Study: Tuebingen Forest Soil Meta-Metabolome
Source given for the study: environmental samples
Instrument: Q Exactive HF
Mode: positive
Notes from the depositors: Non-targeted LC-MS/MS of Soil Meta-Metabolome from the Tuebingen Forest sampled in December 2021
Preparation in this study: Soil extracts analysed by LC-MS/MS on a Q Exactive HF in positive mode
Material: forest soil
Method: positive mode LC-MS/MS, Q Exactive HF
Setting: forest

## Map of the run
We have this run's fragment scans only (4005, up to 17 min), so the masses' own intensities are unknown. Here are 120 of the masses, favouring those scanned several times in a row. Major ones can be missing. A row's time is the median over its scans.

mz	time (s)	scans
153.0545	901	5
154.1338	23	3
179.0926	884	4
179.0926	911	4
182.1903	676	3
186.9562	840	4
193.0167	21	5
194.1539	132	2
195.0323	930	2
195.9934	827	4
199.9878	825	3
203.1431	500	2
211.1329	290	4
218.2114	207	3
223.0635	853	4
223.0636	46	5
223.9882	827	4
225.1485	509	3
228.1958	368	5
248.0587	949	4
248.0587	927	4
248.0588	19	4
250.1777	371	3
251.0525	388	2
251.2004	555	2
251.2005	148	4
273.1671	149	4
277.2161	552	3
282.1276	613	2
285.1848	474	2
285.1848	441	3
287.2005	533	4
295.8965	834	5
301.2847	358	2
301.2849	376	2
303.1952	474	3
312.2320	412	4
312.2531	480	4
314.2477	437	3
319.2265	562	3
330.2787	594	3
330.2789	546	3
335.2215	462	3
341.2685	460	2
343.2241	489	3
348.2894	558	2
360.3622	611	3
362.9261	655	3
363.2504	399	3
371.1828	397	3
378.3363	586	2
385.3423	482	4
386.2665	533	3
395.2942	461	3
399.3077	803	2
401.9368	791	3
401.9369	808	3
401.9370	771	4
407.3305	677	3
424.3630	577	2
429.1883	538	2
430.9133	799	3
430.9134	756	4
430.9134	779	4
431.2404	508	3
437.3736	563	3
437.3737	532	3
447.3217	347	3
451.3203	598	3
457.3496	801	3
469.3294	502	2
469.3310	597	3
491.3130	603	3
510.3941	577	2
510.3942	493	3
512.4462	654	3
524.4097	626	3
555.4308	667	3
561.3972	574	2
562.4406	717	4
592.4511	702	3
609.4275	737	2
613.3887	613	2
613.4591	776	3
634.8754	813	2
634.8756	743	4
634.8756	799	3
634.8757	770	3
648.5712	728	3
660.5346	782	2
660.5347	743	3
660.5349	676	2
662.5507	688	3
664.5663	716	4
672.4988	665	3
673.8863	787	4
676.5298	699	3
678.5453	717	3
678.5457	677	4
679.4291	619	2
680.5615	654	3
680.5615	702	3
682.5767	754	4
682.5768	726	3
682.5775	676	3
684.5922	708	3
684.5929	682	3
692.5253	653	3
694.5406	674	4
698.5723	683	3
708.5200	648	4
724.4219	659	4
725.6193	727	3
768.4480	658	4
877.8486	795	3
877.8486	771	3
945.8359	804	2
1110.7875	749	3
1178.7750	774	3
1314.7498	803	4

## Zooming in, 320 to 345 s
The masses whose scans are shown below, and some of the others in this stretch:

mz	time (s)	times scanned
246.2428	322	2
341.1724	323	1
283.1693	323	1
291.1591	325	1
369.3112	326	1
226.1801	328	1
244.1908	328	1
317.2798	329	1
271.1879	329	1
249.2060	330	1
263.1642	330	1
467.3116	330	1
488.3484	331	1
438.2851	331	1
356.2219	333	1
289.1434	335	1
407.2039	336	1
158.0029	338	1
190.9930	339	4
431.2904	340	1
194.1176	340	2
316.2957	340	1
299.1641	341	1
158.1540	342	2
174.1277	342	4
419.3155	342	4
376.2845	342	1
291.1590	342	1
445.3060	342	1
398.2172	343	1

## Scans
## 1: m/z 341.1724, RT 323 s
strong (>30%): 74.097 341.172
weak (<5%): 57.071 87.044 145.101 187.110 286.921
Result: Composition C19H26NaO4+; not identified further. This ion alone may not settle the call.

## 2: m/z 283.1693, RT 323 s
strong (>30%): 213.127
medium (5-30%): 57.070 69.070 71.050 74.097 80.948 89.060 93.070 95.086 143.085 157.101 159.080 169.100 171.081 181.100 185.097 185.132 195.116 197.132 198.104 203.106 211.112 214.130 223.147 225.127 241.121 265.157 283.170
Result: Composition C19H23O2+; not identified further. (p = 0.98).
Annotated peaks:
  283.170 C19H23O2+ (precursor)
  225.127 C16H17O+ (C3H6O lost)
  213.127 C15H17O+ (C4H6O lost)
  211.112 C15H15O+ (C4H8O lost)
  203.106 C13H15O2+ (C6H8 lost)
  197.132 C15H17+ (C4H6O2 lost)
  195.116 C15H15+ (C4H8O2 lost)
  185.132 C14H17+ (C5H6O2 lost)
  185.097 C13H13O+ (C6H10O lost)
  181.100 C14H13+
  171.081 C12H11O+
  169.100 C13H13+
  159.080 C11H11O+
  157.101 C12H13+
  143.085 C11H11+
  95.086 C7H11+
  93.070 C7H9+
  71.050 C4H7O+
  69.070 C5H9+
  57.070 C4H9+

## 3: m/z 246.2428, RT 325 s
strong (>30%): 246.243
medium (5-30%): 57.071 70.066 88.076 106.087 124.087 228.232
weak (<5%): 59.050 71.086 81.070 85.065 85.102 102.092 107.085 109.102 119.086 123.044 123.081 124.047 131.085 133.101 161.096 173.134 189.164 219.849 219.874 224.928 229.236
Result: Composition C14H32NO2+; not identified further. (p = 1.00). Class: Fatty Acyls.
Annotated peaks:
  246.243 C14H32NO2+ (precursor)
  228.232 C14H30NO+ (H2O lost)
  109.102 C8H13+
  107.085 C8H11+
  85.102 C6H13+
  85.065 C5H9O+
  81.070 C6H9+
  71.086 C5H11+
  59.050 C3H7O+
  57.071 C4H9+

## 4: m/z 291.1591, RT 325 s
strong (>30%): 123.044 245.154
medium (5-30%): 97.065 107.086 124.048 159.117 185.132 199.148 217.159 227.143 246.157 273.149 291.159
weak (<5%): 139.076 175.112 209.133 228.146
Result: Ion C17H23O4+, likely [M+H]+ of C17H22O4; structure open. (p = 0.97).
Chance of each structure for C17H22O4 [M+H]+:
  11% CC1(C(=O)O)CCCC2(C)C3CCC(=O)C=C3C(=O)CC12
  89% other
Annotated peaks:
  291.159 C17H23O4+ (precursor)
  273.149 C17H21O3+ (H2O lost)
  245.154 C16H21O2+ (CH2O2 lost)
  227.143 C16H19O+ (CH2O2 + H2O lost)
  217.159 C15H21O+ (C2H2O3 lost)
  199.148 C15H19+ (C2H4O4 lost)
  185.132 C14H17+
  175.112 C12H15O+
  159.117 C12H15+
  139.076 C8H11O2+
  123.044 C7H7O2+
  107.086 C8H11+
  97.065 C6H9O+

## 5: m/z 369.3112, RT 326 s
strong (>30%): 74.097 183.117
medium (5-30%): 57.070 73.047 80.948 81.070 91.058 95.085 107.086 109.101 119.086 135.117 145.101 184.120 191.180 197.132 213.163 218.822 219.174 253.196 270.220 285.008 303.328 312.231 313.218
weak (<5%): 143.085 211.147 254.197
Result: Ion formula probably C21H41N2O3+. This ion alone may not settle the call. (p = 0.58).
Annotated peaks:
  197.132 C15H17+
  191.180 C14H23+
  183.117 C14H15+
  145.101 C11H13+
  143.085 C11H11+
  119.086 C9H11+
  109.101 C8H13+
  107.086 C8H11+
  95.085 C7H11+
  81.070 C6H9+
  74.097 C4H12N+
  57.070 C4H9+

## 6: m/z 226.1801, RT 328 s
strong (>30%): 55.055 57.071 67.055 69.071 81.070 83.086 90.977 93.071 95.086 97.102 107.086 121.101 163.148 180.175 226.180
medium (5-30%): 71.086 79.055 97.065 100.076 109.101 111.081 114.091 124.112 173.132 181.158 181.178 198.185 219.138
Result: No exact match. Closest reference: FA 13:1;O2 ([M+H-H2O]+ 227.1642), shifted by -0.9840 (+HN -O). (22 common, 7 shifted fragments) That gives C13H24NO2+. Suggests O replaced by NH (such as acid to amide). The formula is firmer than the structure.
Annotated peaks:
  226.180 C13H24NO2+ (precursor)
  181.158 C12H21O+ (CH3NO lost)
  180.175 C12H22N+ (CH2O2 lost)
  163.148 C12H19+ (CH5NO2 lost)
  124.112 C8H14N+
  114.091 C6H12NO+
  111.081 C7H11O+
  109.101 C8H13+
  107.086 C8H11+
  100.076 C5H10NO+
  97.102 C7H13+
  97.065 C6H9O+
  95.086 C7H11+
  93.071 C7H9+
  83.086 C6H11+
  81.070 C6H9+
  79.055 C6H7+
  71.086 C5H11+
  69.071 C5H9+
  67.055 C5H7+
  57.071 C4H9+
  55.055 C4H7+

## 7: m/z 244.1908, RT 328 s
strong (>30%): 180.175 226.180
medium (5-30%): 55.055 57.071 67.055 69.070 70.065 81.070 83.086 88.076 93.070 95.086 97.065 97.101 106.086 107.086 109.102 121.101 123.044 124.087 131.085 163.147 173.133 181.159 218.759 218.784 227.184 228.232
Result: Ion C13H26NO3+, likely [M+H]+ of C13H25NO3; structure open. (p = 0.94). Class: Fatty Acyls.
Chance of each structure for C13H25NO3 [M+H]+:
  21% 13-amino-13-oxotridecanoic acid, NC(=O)CCCCCCCCCCCC(=O)O (in silico)
  79% other
Annotated peaks:
  226.180 C13H24NO2+ (H2O lost)
  181.159 C12H21O+ (CH5NO2 lost)
  180.175 C12H22N+ (CH2O2 + H2O lost)
  173.133 C13H17+
  163.147 C12H19+
  131.085 C10H11+
  123.044 C7H7O2+
  109.102 C8H13+
  107.086 C8H11+
  106.086 C4H12NO2+
  97.101 C7H13+
  97.065 C6H9O+
  95.086 C7H11+
  93.070 C7H9+
  88.076 C4H10NO+
  83.086 C6H11+
  81.070 C6H9+
  70.065 C4H8N+
  69.070 C5H9+
  67.055 C5H7+
  57.071 C4H9+
  55.055 C4H7+

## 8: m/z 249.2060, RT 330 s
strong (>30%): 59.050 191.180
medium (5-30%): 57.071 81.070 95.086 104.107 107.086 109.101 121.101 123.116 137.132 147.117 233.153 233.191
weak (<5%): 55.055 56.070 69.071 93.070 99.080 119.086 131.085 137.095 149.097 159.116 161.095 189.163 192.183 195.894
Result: Ion C13H29O4+, likely [M+H]+ of C13H28O4; structure open. (p = 0.86).
Annotated peaks:
  147.117 C11H15+
  137.132 C10H17+
  123.116 C9H15+
  119.086 C9H11+
  109.101 C8H13+
  107.086 C8H11+
  99.080 C6H11O+
  95.086 C7H11+
  81.070 C6H9+
  69.071 C5H9+
  59.050 C3H7O+
  57.071 C4H9+
  55.055 C4H7+

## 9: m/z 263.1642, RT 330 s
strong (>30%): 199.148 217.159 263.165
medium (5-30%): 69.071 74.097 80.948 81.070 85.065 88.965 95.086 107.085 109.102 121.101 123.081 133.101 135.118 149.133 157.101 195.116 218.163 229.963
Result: Composition C16H23O3+; not identified further. (p = 1.00).
Annotated peaks:
  263.165 C16H23O3+ (precursor)
  217.159 C15H21O+ (CH2O2 lost)
  199.148 C15H19+ (CH2O2 + H2O lost)
  157.101 C12H13+
  149.133 C11H17+
  123.081 C8H11O+
  109.102 C8H13+
  107.085 C8H11+
  95.086 C7H11+
  85.065 C5H9O+
  81.070 C6H9+
  69.071 C5H9+

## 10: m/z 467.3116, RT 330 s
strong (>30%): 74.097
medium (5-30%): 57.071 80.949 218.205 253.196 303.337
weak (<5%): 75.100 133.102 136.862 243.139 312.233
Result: Ion formula probably C28H44NaO4+. This ion alone may not settle the call. Much of the strong signal is not assigned to this ion.

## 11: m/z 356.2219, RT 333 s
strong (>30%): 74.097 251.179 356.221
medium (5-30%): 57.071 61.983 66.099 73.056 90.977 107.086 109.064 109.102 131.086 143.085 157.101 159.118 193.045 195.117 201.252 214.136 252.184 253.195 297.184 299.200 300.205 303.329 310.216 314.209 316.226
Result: Composition C22H30NO3+; not identified further. (p = 0.93).
Annotated peaks:
  356.221 C22H30NO3+ (precursor)
  297.184 C20H25O2+ (C2H5NO lost)
  253.195 C19H25+
  251.179 C19H23+
  195.117 C15H15+
  159.118 C12H15+
  157.101 C12H13+
  143.085 C11H11+
  131.086 C10H11+
  109.102 C8H13+
  109.064 C7H9O+
  107.086 C8H11+
  74.097 C4H12N+
  57.071 C4H9+

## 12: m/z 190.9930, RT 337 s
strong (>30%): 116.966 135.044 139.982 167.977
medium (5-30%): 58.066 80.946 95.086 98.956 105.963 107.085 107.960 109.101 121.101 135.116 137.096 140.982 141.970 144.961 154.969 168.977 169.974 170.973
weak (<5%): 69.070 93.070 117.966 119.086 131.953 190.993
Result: Likely inorganic or metal-containing ion. (p = 0.80)

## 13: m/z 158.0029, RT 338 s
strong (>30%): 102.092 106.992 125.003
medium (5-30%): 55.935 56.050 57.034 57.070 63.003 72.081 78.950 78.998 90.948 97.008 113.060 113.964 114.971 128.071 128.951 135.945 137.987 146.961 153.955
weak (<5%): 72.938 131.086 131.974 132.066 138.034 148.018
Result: Unknown.

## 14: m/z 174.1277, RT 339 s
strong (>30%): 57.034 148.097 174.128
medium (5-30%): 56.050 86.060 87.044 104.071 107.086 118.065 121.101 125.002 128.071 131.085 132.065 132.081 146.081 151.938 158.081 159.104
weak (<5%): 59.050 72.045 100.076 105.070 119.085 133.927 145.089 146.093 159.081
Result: Ion formula probably C12H16N+. Much of the strong signal is not assigned to this ion.

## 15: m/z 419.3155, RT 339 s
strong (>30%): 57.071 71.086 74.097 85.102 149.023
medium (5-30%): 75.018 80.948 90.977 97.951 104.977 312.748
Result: Composition C26H43O4+; not identified further. (p = 1.00). Class: Benzene and substituted derivatives.
Annotated peaks:
  149.023 C8H5O3+
  85.102 C6H13+
  71.086 C5H11+
  57.071 C4H9+

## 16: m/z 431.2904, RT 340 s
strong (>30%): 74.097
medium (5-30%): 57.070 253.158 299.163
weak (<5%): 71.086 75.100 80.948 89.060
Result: Ion formula probably C25H39N2O4+. This ion alone may not settle the call. (p = 0.88).
Annotated peaks:
  74.097 C4H12N+
  71.086 C5H11+
  57.070 C4H9+

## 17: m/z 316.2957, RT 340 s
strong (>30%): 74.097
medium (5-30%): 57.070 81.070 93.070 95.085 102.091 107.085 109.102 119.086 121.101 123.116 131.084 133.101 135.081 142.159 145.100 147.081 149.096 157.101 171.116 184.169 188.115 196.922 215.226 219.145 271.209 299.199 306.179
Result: By mass alone: 142.159 C9H20N+, 109.102 C8H13+, 107.085 C8H11+, 102.091 C5H12NO+, 95.085 C7H11+, 93.070 C7H9+, 81.070 C6H9+, 74.097 C4H12N+. Formula candidates: C17H38N3O2+ 0.28.

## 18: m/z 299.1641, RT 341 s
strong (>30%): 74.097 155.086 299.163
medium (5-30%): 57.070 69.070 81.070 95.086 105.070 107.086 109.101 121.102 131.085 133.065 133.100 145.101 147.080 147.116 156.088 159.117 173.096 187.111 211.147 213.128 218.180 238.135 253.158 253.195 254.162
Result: Composition C19H23O3+; not identified further. (p = 1.00).
Annotated peaks:
  299.163 C19H23O3+ (precursor)
  213.128 C15H17O+ (C4H6O2 lost)
  187.111 C13H15O+
  173.096 C12H13O+
  159.117 C12H15+
  155.086 C12H11+
  147.116 C11H15+
  147.080 C10H11O+
  145.101 C11H13+
  133.065 C9H9O+
  131.085 C10H11+
  109.101 C8H13+
  107.086 C8H11+
  105.070 C8H9+
  95.086 C7H11+
  81.070 C6H9+
  69.070 C5H9+
  57.070 C4H9+

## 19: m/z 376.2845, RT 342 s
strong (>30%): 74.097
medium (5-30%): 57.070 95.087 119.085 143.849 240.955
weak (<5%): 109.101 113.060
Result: Composition C23H38NO3+; not identified further. (p = 0.99).
Annotated peaks:
  119.085 C9H11+
  113.060 C6H9O2+
  109.101 C8H13+
  95.087 C7H11+
  74.097 C4H12N+
  57.070 C4H9+

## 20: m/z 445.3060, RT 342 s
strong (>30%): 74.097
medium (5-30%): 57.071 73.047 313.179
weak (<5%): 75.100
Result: Ion formula probably C26H41N2O4+. This ion alone may not settle the call. (p = 0.76).
Annotated peaks:
  313.179 C20H25O3+
  74.097 C4H12N+
  57.071 C4H9+

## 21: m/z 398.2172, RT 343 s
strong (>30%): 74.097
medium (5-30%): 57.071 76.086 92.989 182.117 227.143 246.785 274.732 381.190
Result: Ion formula probably C20H32NO7+. (p = 0.84).
Annotated peaks:
  182.117 C10H16NO2+
  74.097 C4H12N+
  57.071 C4H9+

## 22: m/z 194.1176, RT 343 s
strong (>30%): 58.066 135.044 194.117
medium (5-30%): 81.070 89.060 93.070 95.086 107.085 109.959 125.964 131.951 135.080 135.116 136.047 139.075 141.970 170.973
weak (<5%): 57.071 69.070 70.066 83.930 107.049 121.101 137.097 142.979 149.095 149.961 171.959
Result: Ion C11H16NO2+, likely [M+H]+ of C11H15NO2; structure open. (p = 0.81).
Annotated peaks:
  194.117 C11H16NO2+ (precursor)
  139.075 C8H11O2+ (C3H5N lost)
  137.097 C9H13O+ (C2H3NO lost)
  135.080 C9H11O+ (C2H5NO lost)
  135.044 C8H7O2+ (C3H9N lost)
  107.085 C8H11+ (C3H5NO2 lost)
  107.049 C7H7O+ (C4H9NO lost)
  95.086 C7H11+ (C4H5NO2 lost)
  93.070 C7H9+
  81.070 C6H9+
  70.066 C4H8N+
  69.070 C5H9+
  58.066 C3H8N+
  57.071 C4H9+

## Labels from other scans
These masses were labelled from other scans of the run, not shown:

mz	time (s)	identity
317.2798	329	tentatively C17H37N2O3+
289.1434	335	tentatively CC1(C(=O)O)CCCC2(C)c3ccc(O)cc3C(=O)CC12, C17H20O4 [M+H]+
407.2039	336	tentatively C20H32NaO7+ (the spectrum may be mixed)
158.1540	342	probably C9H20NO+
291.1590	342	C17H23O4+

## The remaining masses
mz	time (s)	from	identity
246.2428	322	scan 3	C14H32NO2+
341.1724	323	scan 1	probably C19H26NaO4+
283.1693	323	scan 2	C19H23O2+
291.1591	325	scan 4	probably C17H22O4 [M+H]+
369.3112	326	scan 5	tentatively C21H41N2O3+
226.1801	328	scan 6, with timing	probably [M+H-H2O]+ of the molecule that gives 244.1908 (C13H25NO3)
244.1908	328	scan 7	probably C13H25NO3 [M+H]+
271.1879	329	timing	probably [M+Na]+ of the molecule that gives 249.2060 (C13H28O4)
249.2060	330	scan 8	probably C13H28O4 [M+H]+
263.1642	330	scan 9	C16H23O3+
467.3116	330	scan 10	tentatively C28H44NaO4+ (the spectrum may be mixed)
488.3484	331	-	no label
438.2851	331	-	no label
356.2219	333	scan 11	C22H30NO3+
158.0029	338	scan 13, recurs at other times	no label (perhaps background, or a peak's tail)
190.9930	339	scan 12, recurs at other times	probably an inorganic or metal-containing ion (perhaps background, or a peak's tail)
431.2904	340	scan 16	tentatively C25H39N2O4+
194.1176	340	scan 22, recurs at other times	probably C11H15NO2 [M+H]+ (perhaps background, or a peak's tail)
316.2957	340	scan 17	no label
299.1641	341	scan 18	C19H23O3+
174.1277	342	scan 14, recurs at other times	tentatively C12H16N+ (the spectrum may be mixed) (perhaps background, or a peak's tail)
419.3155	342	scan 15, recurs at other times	C26H43O4+ (perhaps background, or a peak's tail)
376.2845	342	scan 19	C23H38NO3+
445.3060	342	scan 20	tentatively C26H41N2O4+
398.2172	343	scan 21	tentatively C20H32NO7+

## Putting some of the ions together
- At 328 s, 2 masses probably come from one molecule, C13H25NO3: 244.1908 [M+H]+ and 226.1801 [M+H-H2O]+.
- At 330 s, 2 masses probably come from one molecule, C13H28O4: 249.2060 [M+H]+ and 271.1879 [M+Na]+.